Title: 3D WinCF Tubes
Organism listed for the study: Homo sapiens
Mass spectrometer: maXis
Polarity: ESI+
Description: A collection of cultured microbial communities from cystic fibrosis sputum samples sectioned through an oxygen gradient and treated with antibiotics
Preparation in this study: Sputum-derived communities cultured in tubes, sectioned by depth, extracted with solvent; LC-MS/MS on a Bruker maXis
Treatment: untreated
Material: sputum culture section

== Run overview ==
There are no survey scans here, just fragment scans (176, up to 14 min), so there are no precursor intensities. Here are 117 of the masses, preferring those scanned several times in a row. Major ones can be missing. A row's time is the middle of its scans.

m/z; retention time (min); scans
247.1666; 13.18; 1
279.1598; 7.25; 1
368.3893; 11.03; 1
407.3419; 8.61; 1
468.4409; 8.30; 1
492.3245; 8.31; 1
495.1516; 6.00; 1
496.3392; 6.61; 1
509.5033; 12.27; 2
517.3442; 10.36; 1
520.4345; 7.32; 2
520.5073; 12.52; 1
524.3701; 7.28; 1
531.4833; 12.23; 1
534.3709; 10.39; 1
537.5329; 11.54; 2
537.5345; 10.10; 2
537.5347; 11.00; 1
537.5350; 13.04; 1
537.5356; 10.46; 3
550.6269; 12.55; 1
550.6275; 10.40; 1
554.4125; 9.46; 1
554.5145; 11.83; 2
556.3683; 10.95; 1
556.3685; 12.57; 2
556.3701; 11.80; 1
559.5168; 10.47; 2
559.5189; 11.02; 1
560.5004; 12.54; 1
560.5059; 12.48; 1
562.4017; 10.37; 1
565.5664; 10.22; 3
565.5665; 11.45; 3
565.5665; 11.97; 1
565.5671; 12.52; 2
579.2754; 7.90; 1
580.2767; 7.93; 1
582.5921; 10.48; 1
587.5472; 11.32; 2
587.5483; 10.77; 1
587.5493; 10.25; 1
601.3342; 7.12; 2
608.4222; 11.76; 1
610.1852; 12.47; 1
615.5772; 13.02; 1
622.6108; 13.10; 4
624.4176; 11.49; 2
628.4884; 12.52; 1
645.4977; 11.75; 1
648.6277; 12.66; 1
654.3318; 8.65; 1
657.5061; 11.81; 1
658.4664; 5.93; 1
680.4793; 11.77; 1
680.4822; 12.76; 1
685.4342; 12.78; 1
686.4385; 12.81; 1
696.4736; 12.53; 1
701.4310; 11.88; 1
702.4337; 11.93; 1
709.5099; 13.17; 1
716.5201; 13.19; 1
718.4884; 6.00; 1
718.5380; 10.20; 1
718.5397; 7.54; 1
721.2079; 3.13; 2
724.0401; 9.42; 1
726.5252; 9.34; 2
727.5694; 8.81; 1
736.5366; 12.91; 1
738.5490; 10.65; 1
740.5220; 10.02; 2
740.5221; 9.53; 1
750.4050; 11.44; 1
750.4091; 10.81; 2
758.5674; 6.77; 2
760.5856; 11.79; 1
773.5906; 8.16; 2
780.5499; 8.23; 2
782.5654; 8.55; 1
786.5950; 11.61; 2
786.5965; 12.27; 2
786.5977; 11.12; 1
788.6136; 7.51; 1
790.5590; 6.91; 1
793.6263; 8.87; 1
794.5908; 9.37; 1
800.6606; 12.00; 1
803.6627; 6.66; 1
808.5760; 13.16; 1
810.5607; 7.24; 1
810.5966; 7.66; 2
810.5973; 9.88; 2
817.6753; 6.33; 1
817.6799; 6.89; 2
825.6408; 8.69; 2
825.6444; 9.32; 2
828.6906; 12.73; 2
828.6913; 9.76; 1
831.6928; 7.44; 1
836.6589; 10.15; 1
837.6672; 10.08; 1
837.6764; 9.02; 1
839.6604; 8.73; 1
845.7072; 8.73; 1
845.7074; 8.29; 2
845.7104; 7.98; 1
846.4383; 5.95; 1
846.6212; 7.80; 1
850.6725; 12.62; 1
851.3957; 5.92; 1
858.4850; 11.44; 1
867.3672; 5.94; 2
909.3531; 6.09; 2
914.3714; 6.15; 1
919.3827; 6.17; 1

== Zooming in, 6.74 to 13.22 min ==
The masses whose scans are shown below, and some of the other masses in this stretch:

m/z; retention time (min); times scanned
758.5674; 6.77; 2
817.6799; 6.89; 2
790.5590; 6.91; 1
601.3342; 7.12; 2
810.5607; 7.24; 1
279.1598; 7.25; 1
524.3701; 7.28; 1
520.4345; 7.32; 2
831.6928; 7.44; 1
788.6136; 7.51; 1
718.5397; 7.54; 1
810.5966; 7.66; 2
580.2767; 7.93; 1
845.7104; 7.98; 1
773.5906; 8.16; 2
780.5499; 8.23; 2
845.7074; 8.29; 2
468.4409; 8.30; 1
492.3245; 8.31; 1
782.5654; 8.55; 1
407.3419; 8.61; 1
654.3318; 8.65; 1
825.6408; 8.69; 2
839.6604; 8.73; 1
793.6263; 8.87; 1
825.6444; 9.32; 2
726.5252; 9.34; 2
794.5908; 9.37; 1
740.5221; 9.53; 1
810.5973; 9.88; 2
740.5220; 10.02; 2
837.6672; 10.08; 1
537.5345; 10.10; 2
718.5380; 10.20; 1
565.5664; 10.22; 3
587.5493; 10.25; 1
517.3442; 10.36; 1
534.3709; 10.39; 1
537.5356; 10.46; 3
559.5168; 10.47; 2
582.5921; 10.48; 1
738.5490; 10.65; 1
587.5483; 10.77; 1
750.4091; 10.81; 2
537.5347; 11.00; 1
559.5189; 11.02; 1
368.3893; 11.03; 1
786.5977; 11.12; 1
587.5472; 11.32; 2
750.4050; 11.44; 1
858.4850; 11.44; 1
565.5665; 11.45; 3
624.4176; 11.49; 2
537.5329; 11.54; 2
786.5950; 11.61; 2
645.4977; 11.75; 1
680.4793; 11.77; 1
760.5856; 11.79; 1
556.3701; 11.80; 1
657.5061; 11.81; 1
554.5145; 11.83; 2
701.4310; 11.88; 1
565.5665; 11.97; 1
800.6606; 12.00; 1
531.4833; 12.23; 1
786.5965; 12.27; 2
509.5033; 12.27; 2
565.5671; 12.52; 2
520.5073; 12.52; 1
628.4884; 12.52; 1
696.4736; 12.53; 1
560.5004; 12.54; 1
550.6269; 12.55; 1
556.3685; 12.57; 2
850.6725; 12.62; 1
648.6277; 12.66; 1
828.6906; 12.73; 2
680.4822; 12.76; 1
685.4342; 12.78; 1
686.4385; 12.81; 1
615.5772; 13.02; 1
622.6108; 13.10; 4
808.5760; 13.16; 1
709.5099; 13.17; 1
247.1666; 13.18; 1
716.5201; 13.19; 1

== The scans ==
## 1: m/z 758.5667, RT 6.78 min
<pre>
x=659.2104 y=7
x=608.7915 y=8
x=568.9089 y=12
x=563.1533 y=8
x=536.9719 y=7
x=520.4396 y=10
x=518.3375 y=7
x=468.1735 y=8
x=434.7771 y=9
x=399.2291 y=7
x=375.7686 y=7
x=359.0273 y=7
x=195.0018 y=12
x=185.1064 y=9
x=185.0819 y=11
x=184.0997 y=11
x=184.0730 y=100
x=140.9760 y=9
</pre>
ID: [M+H]+ of PC 34:2, C42H80NO8P (rule-based lipid annotation).

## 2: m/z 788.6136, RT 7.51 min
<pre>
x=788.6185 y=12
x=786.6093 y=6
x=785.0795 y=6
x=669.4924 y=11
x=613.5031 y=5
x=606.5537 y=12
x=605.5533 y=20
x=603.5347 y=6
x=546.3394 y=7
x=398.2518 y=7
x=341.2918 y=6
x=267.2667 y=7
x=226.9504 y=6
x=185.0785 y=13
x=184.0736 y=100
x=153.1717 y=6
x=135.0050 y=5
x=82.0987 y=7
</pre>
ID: PC 36:1, C44H86NO8P, [M+H]+; phosphatidylcholine by its class-specific fragments.
Peaks:
- 267.2667 C18H35O+
- 603.5347 C39H71O4+
- 605.5533 C39H73O4+
- 788.6185 C44H87NO8P+ precursor

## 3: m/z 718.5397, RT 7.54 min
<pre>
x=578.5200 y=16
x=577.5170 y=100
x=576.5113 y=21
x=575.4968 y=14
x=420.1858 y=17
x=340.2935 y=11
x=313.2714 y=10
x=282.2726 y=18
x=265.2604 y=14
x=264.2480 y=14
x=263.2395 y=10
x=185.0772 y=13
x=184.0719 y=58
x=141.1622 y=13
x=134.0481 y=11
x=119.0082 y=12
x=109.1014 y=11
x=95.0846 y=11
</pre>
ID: Composition C39H77NO8P+; not identified further. (p = 0.99).
Peaks:
- 95.0846 C7H11+
- 109.1014 C8H13+
- 141.1622 C10H21+
- 313.2714 C19H37O3+
- 576.5113 C33H71NO4P+
- 577.5170 C37H69O4+

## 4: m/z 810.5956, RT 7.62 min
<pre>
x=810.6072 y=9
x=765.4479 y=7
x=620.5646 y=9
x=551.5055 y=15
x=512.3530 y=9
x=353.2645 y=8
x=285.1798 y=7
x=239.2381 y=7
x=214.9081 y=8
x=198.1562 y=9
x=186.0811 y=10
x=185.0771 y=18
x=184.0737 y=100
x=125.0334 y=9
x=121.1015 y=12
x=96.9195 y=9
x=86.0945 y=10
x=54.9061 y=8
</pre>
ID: phosphatidylcholine; PC 38:4; C46H84NO8P; [M+H]+.
Peaks:
- 121.1015 C9H13+
- 239.2381 C16H31O+
- 285.1798 C12H30O5P+
- 353.2645 C21H37O4+
- 810.6072 C46H85NO8P+ precursor

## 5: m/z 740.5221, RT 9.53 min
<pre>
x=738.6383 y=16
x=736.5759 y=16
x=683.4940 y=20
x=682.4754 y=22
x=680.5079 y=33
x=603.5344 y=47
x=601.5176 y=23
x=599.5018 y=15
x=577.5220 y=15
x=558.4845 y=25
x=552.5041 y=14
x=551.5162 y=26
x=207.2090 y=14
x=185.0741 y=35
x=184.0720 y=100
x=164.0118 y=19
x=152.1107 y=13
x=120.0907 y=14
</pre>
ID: Ion formula probably C41H75NO8P+. (p = 0.80). Class: Glycerophospholipids.
Peaks:
- 207.2090 C15H27+
- 551.5162 C39H67O+
- 558.4845 C36H64NO3+
- 599.5018 C39H67O4+
- 601.5176 C39H69O4+
- 603.5344 C39H71O4+
- 682.4754 C38H69NO7P+
- 683.4940 C39H72O7P+

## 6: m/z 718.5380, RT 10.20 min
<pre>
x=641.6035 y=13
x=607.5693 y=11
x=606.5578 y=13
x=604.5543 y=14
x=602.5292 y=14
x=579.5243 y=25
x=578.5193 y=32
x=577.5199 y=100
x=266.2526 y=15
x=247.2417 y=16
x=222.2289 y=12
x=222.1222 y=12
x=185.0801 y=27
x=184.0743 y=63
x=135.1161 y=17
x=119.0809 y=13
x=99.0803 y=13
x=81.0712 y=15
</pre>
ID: Composition C39H77NO8P+; not identified further. (p = 0.98).
Peaks:
- 99.0803 C6H11O+
- 135.1161 C10H15+
- 247.2417 C18H31+
- 577.5199 C37H69O4+

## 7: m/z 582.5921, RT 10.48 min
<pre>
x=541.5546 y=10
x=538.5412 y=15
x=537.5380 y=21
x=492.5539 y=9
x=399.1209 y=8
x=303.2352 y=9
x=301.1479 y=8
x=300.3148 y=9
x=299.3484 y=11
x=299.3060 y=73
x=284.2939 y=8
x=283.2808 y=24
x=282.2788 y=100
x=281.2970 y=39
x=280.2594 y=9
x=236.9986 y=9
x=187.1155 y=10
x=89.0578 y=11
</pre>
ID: Composition C36H76N3O2+; not identified further. Another ion of the same compound would help confirm this. (p = 0.98).
Peaks:
- 282.2788 C18H36NO+
- 284.2939 C18H38NO+
- 299.3060 C18H39N2O+
- 537.5380 C34H69N2O2+

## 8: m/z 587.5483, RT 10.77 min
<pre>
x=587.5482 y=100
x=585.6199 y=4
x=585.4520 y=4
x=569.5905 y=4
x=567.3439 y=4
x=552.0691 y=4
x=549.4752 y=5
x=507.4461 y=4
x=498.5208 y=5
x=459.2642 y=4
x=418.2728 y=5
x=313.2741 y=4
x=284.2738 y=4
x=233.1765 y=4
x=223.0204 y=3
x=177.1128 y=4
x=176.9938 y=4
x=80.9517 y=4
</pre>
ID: Composition C36H72N2NaO2+; not identified further. Another ion of the same compound would help confirm this.

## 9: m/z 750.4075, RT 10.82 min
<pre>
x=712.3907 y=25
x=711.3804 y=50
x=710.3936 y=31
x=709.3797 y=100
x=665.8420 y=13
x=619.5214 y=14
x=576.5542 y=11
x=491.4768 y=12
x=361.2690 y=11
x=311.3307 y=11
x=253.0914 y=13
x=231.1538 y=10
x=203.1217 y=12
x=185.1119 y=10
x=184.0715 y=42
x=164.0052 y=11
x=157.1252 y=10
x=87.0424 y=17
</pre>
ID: Fragments with one fitting formula: 87.0424 C4H7O2+. No formula scored well. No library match.

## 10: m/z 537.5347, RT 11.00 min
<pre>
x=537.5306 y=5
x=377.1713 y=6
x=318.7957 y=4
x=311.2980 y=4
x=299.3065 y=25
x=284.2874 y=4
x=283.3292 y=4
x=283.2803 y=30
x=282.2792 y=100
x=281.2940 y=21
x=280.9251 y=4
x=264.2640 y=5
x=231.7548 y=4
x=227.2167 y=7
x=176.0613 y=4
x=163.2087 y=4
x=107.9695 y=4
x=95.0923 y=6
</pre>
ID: Tentatively N-[2-(hexadecanoylamino)ethyl]hexadecanamide, CCCCCCCCCCCCCCCC(=O)NCCNC(=O)CCCCCCCCCCCCCCC or a related isomer (C34H68N2O2, [M+H]+). (p = 0.68). Class: Fatty Acyls.
Peaks:
- 281.2940 C18H37N2+
- 282.2792 C18H36NO+
- 299.3065 C18H39N2O+
- 537.5306 C34H69N2O2+ precursor

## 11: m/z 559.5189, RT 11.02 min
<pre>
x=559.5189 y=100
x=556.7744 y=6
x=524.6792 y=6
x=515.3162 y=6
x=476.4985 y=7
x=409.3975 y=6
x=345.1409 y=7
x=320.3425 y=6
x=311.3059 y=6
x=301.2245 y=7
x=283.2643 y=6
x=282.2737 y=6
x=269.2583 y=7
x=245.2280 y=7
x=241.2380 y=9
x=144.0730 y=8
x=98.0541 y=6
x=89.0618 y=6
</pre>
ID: Appears at about the same time as scan 10, and the two masses fit one molecule, C34H68N2O2, as [M+H]+ there and [M+Na]+ here. The ion is then C34H68N2NaO2+.

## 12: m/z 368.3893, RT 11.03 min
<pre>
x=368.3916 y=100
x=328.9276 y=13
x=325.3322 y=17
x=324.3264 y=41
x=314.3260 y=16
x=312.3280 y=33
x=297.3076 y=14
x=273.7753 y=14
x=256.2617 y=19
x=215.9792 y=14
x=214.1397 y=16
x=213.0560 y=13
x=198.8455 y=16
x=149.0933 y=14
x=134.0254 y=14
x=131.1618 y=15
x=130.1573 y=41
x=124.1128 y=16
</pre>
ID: Losses from the precursor: C4H8 to 312.3280. Fragments with one fitting formula: 130.1573 C8H20N+, 124.1128 C8H14N+. No formula scored well. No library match.

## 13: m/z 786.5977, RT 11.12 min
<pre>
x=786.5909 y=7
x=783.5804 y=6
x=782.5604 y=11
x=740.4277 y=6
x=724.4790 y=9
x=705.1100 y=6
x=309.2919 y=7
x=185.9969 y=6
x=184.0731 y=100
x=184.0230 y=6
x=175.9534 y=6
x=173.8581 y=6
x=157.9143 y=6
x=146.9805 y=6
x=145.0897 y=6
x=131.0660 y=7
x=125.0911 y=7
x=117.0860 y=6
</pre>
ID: Composition C44H85NO8P+; not identified further. (p = 0.93).
Peaks:
- 184.0230 C7H6NO5+
- 786.5909 C44H85NO8P+ precursor

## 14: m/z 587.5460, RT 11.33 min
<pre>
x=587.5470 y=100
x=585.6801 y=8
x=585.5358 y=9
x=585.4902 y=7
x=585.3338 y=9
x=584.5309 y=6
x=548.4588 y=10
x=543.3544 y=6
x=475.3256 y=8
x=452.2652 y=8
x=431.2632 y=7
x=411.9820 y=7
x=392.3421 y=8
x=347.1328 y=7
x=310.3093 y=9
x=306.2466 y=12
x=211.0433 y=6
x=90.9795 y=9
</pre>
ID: Ion formula probably C36H72N2NaO2+. Another ion of the same compound would help confirm this.

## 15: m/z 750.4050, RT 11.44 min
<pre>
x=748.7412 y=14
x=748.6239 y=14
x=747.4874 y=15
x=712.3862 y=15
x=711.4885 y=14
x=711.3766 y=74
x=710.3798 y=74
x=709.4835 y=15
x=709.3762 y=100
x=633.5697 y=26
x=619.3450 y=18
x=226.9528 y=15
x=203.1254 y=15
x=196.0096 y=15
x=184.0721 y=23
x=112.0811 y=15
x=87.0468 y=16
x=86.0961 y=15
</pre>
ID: Fragments with one fitting formula: 86.0961 C5H12N+. Ranked ion formulas (unconfirmed): C39H60NO13+, score 0.08. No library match.

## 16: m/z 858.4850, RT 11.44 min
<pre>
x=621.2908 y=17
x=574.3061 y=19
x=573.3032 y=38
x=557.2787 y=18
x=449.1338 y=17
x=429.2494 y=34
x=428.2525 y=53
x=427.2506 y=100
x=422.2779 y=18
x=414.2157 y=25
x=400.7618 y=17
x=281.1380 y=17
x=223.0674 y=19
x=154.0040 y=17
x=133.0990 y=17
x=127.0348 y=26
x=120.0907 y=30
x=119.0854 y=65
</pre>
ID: Fragments with one fitting formula: 119.0854 C9H11+. No formula scored well. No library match.

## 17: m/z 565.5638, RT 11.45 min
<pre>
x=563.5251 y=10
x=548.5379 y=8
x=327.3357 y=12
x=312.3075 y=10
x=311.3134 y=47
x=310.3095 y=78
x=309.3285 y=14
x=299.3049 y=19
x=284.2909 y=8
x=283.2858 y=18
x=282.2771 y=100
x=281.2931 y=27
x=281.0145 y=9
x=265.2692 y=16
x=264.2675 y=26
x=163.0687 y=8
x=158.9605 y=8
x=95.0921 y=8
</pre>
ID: Tentatively N-[2-(hexadecanoylamino)ethyl]octadecanamide, CCCCCCCCCCCCCCCCCC(=O)NCCNC(=O)CCCCCCCCCCCCCCC or a related isomer (C36H72N2O2, [M+H]+). This scan alone may not settle the call. (p = 0.69).
Peaks:
- 264.2675 C18H34N+
- 281.2931 C18H37N2+
- 282.2771 C18H36NO+
- 299.3049 C18H39N2O+
- 310.3095 C20H40NO+
- 327.3357 C20H43N2O+
- 548.5379 C36H70NO2+

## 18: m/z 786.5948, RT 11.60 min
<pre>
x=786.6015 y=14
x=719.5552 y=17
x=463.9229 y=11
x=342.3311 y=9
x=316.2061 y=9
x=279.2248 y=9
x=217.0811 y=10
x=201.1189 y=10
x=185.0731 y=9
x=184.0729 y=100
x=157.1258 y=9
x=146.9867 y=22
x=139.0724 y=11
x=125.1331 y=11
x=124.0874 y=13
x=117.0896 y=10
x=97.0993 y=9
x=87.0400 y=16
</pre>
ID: Ion formula probably C44H85NO8P+. (p = 0.52).
Peaks:
- 117.0896 C6H13O2+
- 125.1331 C9H17+
- 217.0811 C6H18O6P+
- 316.2061 C23H26N+
- 719.5552 C40H80O8P+
- 786.6015 C44H85NO8P+ precursor

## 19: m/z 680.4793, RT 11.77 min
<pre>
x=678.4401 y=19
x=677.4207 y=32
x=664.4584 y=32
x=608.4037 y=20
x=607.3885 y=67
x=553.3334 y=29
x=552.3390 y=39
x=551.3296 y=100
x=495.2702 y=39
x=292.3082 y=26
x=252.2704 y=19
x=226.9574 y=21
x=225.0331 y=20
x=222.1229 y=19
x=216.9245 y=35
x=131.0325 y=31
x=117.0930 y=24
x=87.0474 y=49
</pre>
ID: Ion formula probably C42H67NO4P+. The call may need more than this one scan.

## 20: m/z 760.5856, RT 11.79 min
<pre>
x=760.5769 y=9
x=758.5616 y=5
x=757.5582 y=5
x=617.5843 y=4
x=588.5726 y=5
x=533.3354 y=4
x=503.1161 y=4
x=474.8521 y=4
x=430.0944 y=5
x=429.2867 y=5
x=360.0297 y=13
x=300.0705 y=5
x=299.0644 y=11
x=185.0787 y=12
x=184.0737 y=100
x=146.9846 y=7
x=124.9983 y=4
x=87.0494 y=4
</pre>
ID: Lipid PC 34:1 (C42H82NO8P, [M+H]+); chains and positions are not fixed. (p = 0.93).
Peaks:
- 124.9983 C2H6O4P+
- 146.9846 C4H4O4P+
- 299.0644 C13H16O6P+
- 588.5726 C39H74NO2+
- 617.5843 C41H77O3+
- 760.5769 C42H83NO8P+ precursor

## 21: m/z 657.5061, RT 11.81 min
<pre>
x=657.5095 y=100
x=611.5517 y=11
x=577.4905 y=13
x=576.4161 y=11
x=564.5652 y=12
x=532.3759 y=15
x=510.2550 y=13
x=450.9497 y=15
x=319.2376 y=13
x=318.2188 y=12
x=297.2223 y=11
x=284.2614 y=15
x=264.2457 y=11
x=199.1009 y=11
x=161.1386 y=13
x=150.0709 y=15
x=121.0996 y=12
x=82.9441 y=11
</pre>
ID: Ion formula probably C39H70NaO6+. Another ion of the same compound would help confirm this.

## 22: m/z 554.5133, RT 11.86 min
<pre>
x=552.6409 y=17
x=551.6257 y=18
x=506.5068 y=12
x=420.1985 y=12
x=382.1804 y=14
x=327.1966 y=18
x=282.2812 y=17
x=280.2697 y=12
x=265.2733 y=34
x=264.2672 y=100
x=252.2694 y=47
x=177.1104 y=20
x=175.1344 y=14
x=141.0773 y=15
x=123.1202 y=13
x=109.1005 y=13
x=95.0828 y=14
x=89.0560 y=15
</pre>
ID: Likely the lipid Cer 34:1;O3 (C34H67NO4, [M+H]+).

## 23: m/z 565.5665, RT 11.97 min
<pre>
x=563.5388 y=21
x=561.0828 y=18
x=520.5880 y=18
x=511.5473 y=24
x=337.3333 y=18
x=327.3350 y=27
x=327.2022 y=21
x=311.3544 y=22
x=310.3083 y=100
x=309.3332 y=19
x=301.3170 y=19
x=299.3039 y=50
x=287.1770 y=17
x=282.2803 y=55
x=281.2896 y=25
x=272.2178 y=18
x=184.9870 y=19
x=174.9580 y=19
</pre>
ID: Ion formula probably C36H73N2O2+. Some main peaks are unassigned, so the spectrum may be mixed.

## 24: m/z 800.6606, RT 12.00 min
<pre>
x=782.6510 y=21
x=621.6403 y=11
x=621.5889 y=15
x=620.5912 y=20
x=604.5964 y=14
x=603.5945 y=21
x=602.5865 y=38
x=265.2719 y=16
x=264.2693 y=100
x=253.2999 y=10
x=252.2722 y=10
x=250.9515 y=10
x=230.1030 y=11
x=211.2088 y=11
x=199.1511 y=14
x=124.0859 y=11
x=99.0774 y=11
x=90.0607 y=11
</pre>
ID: C46H90NO9+; most likely C46H89NO9 as [M+H]+. No structure assigned. (p = 0.81).
Peaks:
- 230.1030 C10H16NO5+
- 264.2693 C18H34N+
- 602.5865 C40H76NO2+
- 604.5964 C40H78NO2+
- 620.5912 C40H78NO3+
- 782.6510 C46H88NO8+

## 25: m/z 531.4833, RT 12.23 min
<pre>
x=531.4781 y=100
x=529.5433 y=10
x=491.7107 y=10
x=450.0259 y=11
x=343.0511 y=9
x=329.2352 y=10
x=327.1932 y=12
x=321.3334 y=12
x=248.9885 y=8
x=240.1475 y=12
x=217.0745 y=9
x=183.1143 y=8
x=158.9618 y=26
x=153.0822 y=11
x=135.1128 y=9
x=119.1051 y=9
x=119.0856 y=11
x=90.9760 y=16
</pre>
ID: Fragments with one fitting formula: 119.1051 C6H15O2+, 119.0856 C9H11+. No formula scored well. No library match.

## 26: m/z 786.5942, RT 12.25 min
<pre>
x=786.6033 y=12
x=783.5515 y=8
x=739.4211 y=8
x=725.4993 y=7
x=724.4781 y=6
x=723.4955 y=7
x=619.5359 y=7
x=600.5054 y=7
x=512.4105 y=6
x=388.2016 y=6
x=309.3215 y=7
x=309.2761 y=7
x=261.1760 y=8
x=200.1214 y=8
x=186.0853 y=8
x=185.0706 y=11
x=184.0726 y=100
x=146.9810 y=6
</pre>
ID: Ion formula probably C44H85NO8P+. (p = 0.52).
Peaks:
- 309.2761 C20H37O2+
- 600.5054 C35H71NO4P+
- 786.6033 C44H85NO8P+ precursor

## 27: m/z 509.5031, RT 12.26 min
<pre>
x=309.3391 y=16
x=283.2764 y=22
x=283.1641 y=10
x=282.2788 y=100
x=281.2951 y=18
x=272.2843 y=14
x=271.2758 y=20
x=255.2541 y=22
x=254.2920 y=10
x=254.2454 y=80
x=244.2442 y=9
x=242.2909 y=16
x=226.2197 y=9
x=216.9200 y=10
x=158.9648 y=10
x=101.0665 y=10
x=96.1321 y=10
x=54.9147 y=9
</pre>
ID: Ranked ion formulas (unconfirmed): C32H65N2O2+, score 0.30. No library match.

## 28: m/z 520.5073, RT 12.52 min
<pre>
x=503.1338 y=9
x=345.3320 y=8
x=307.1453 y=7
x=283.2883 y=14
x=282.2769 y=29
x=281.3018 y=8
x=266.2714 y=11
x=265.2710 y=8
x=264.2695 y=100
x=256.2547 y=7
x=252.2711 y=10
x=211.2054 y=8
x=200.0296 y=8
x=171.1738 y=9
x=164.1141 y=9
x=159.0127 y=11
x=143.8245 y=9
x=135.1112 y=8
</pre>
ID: The fragments point to ceramide: Cer 18:1;O2/16:0, C34H67NO3, [M+H-H2O]+. Double-bond positions are not determined.
Peaks:
- 171.1738 C11H23O+
- 211.2054 C14H27O+
- 264.2695 C18H34N+
- 282.2769 C18H36NO+

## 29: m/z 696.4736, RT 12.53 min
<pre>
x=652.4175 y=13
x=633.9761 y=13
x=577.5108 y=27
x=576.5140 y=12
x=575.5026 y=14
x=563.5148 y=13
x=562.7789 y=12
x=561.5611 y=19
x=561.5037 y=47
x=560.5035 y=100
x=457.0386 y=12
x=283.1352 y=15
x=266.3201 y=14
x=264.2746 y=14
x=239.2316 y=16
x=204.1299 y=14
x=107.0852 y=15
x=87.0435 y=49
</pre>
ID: Fragments with one fitting formula: 107.0852 C8H11+, 87.0435 C4H7O2+. No formula scored well. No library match.

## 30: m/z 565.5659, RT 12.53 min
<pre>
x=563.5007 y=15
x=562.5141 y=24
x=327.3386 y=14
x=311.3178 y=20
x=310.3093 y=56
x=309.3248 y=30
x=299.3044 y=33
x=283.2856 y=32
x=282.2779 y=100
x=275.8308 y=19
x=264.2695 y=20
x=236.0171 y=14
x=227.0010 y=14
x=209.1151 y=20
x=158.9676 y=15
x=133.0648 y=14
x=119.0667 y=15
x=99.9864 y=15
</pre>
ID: Ion formula probably C36H73N2O2+.

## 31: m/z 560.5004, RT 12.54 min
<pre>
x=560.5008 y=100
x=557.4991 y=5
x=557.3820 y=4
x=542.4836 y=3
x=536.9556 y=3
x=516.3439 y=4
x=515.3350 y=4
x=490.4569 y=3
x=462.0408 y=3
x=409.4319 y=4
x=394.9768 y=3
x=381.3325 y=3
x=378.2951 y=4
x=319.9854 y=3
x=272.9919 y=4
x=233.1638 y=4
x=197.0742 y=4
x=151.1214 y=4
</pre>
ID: Composition C34H67NNaO3+; not identified further. Another ion of the same compound would help confirm this.

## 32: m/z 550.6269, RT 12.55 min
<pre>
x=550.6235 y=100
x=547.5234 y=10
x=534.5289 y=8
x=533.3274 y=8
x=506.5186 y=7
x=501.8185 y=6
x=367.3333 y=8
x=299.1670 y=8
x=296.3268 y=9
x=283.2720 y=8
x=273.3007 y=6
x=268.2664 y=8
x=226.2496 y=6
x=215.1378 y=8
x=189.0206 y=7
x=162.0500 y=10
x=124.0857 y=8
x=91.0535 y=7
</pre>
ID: Ion formula probably C38H80N+.

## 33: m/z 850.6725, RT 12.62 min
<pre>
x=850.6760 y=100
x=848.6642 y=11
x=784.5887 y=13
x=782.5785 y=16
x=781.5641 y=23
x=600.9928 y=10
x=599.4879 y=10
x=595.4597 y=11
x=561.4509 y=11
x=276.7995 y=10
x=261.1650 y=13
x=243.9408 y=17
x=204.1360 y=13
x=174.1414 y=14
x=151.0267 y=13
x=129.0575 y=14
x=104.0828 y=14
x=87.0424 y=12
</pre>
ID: Composition C48H93NNaO9+; not identified further. Another ion of the same compound would help confirm this.

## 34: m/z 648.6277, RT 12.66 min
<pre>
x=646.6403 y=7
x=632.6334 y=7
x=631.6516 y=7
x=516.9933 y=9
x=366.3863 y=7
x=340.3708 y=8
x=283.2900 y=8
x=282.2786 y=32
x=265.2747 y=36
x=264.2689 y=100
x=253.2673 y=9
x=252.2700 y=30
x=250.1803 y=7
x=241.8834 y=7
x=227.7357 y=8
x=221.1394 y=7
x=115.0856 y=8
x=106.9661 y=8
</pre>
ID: Level 3: Cer 18:1;O2/24:1 | C42H81NO3 | [M+H]+.
Peaks:
- 250.1803 C15H24NO2+
- 264.2689 C18H34N+
- 282.2786 C18H36NO+

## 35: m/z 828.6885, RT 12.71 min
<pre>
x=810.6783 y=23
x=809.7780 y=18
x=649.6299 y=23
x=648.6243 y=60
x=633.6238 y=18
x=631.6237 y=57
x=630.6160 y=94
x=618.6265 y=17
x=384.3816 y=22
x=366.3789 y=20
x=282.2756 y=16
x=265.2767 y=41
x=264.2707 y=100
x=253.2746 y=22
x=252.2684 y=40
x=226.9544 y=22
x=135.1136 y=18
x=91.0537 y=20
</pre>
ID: Ion formula probably C48H94NO9+. (p = 0.81).
Peaks:
- 91.0537 C7H7+
- 252.2684 C17H34N+
- 384.3816 C24H50NO2+
- 630.6160 C42H80NO2+
- 648.6243 C42H82NO3+
- 810.6783 C48H92NO8+

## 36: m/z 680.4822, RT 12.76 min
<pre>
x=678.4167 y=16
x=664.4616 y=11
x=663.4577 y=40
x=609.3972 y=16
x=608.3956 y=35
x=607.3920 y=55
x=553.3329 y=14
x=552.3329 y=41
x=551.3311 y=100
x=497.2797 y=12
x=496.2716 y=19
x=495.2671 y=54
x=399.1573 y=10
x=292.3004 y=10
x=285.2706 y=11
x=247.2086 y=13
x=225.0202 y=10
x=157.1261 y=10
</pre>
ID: [M+NH4]+ of C42H63O4P, probably Tris(2,4-di-tert-butylphenyl)phosphate, CC(C)(C)c1ccc(OP(=O)(Oc2ccc(C(C)(C)C)cc2C(C)(C)C)Oc2ccc(C(C)(C)C)cc2C(C)(C)C)c(C(C)(C)C)c1. (p = 0.75). Class: Organic phosphoric acids and derivatives. This scan alone may not settle the call.
Chance of each structure for C42H63O4P [M+NH4]+:
- Tris(2,4-di-tert-butylphenyl)phosphate, CC(C)(C)c1ccc(OP(=O)(Oc2ccc(C(C)(C)C)cc2C(C)(C)C)Oc2ccc(C(C)(C)C)cc2C(C)(C)C)c(C(C)(C)C)c1 0.75
- none of these 0.25
Peaks:
- 292.3004 C20H38N+
- 495.2671 C30H40O4P+
- 497.2797 C30H42O4P+
- 551.3311 C34H48O4P+
- 607.3920 C38H56O4P+

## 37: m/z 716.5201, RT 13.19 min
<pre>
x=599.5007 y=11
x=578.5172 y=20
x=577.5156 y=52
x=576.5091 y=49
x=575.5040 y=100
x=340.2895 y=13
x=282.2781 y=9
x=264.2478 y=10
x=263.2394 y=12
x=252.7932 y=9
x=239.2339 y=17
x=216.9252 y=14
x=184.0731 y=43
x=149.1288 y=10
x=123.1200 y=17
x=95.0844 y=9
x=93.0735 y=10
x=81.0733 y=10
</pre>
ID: Composition C39H75NO8P+; not identified further. (p = 0.97). Class: Glycerophospholipids.
Peaks:
- 95.0844 C7H11+
- 282.2781 C18H36NO+
- 575.5040 C37H67O4+
- 577.5156 C37H69O4+

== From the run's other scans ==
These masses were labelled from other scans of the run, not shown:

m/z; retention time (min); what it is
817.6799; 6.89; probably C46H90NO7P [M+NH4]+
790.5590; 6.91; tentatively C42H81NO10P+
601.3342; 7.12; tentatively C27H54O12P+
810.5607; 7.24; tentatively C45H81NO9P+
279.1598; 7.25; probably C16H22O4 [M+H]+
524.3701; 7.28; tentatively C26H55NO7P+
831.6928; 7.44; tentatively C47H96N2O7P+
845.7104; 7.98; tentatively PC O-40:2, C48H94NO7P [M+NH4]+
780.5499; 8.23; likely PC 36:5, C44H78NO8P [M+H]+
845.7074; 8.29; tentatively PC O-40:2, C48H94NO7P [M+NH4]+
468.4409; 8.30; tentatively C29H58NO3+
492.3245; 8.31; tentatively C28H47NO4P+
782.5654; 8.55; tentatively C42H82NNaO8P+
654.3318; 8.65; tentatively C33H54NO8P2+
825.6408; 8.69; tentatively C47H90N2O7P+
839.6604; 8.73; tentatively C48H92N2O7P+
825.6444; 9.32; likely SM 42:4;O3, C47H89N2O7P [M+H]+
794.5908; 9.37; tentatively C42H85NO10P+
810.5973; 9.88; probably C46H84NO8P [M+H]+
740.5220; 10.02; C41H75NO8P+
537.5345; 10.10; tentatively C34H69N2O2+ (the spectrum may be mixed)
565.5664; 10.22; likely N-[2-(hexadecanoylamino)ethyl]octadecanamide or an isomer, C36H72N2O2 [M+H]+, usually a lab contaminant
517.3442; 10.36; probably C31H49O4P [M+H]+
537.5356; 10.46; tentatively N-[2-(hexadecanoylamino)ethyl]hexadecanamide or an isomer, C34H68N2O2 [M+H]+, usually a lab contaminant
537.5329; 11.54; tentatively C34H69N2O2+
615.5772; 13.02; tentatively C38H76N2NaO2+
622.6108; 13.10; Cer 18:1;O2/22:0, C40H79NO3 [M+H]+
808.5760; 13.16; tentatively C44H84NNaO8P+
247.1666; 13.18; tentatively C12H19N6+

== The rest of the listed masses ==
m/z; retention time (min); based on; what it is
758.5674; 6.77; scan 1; PC 34:2, C42H80NO8P [M+H]+
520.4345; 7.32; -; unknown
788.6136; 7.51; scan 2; PC 36:1, C44H86NO8P [M+H]+
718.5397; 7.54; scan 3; C39H77NO8P+
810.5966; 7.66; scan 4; PC 38:4, C46H84NO8P [M+H]+
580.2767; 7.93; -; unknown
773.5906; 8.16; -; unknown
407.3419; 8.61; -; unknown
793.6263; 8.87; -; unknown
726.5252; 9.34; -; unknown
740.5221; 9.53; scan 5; tentatively C41H75NO8P+
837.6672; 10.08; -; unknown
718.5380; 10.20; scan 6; C39H77NO8P+
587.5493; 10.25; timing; probably [M+Na]+ of the molecule that gives 565.5664 (likely N-[2-(hexadecanoylamino)ethyl]octadecanamide or an isomer), usually a lab contaminant
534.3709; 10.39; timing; probably [M+NH4]+ of the molecule that gives 517.3442 (C31H49O4P)
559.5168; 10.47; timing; probably [M+Na]+ of the molecule that gives 537.5356 (tentatively N-[2-(hexadecanoylamino)ethyl]hexadecanamide or an isomer), usually a lab contaminant
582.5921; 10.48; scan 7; probably C36H76N3O2+
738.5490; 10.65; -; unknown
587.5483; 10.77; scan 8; probably C36H72N2NaO2+
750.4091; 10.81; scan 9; unknown
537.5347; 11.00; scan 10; tentatively N-[2-(hexadecanoylamino)ethyl]hexadecanamide or an isomer, C34H68N2O2 [M+H]+, usually a lab contaminant
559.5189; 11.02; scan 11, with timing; probably [M+Na]+ of the molecule that gives 537.5347 (tentatively N-[2-(hexadecanoylamino)ethyl]hexadecanamide or an isomer), usually a lab contaminant
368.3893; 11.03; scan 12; unknown
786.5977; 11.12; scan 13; C44H85NO8P+
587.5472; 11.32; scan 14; tentatively C36H72N2NaO2+
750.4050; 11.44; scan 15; unknown
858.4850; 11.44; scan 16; unknown
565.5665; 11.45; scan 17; tentatively N-[2-(hexadecanoylamino)ethyl]octadecanamide or an isomer, C36H72N2O2 [M+H]+, usually a lab contaminant
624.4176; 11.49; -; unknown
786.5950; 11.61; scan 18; tentatively C44H85NO8P+
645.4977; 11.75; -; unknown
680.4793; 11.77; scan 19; tentatively C42H67NO4P+
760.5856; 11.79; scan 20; PC 34:1, C42H82NO8P [M+H]+
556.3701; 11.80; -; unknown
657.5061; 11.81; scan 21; tentatively C39H70NaO6+
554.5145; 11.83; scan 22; likely Cer 34:1;O3, C34H67NO4 [M+H]+
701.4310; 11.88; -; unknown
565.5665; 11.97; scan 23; tentatively C36H73N2O2+ (the spectrum may be mixed)
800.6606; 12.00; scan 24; probably C46H89NO9 [M+H]+
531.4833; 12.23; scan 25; unknown
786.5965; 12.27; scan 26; tentatively C44H85NO8P+
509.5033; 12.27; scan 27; unknown
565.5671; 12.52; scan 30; tentatively C36H73N2O2+
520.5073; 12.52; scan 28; Cer 18:1;O2/16:0, C34H67NO3 [M+H-H2O]+
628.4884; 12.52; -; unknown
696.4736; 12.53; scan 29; unknown
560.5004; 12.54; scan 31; probably C34H67NNaO3+
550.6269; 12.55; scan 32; tentatively C38H80N+
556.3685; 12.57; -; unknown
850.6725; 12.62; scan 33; probably C48H93NNaO9+
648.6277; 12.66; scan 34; Cer 18:1;O2/24:1, C42H81NO3 [M+H]+
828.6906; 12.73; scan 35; tentatively C48H94NO9+
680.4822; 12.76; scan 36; likely Tris(2,4-di-tert-butylphenyl)phosphate, C42H63O4P [M+NH4]+, usually a lab contaminant
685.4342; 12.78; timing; probably [M+Na]+ of the molecule that gives 680.4822 (likely Tris(2,4-di-tert-butylphenyl)phosphate), usually a lab contaminant
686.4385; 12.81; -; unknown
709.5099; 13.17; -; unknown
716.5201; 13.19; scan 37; C39H75NO8P+

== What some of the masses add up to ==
- At 10.22 min, 2 masses probably come from one molecule, likely N-[2-(hexadecanoylamino)ethyl]octadecanamide or an isomer (C36H72N2O2), usually a lab contaminant: 565.5664 [M+H]+ and 587.5493 [M+Na]+.
- At 10.36 min, 2 masses probably come from one molecule, C31H49O4P: 517.3442 [M+H]+ and 534.3709 [M+NH4]+.
- At 10.46 min, 2 masses probably come from one molecule, tentatively N-[2-(hexadecanoylamino)ethyl]hexadecanamide or an isomer (C34H68N2O2), usually a lab contaminant: 537.5356 [M+H]+ and 559.5168 [M+Na]+.
- At 11.00 min, 2 masses probably come from one molecule, tentatively N-[2-(hexadecanoylamino)ethyl]hexadecanamide or an isomer (C34H68N2O2), usually a lab contaminant: 537.5347 [M+H]+ and 559.5189 [M+Na]+.
- At 12.76 min, 2 masses probably come from one molecule, likely Tris(2,4-di-tert-butylphenyl)phosphate (C42H63O4P), usually a lab contaminant: 680.4822 [M+NH4]+ and 685.4342 [M+Na]+.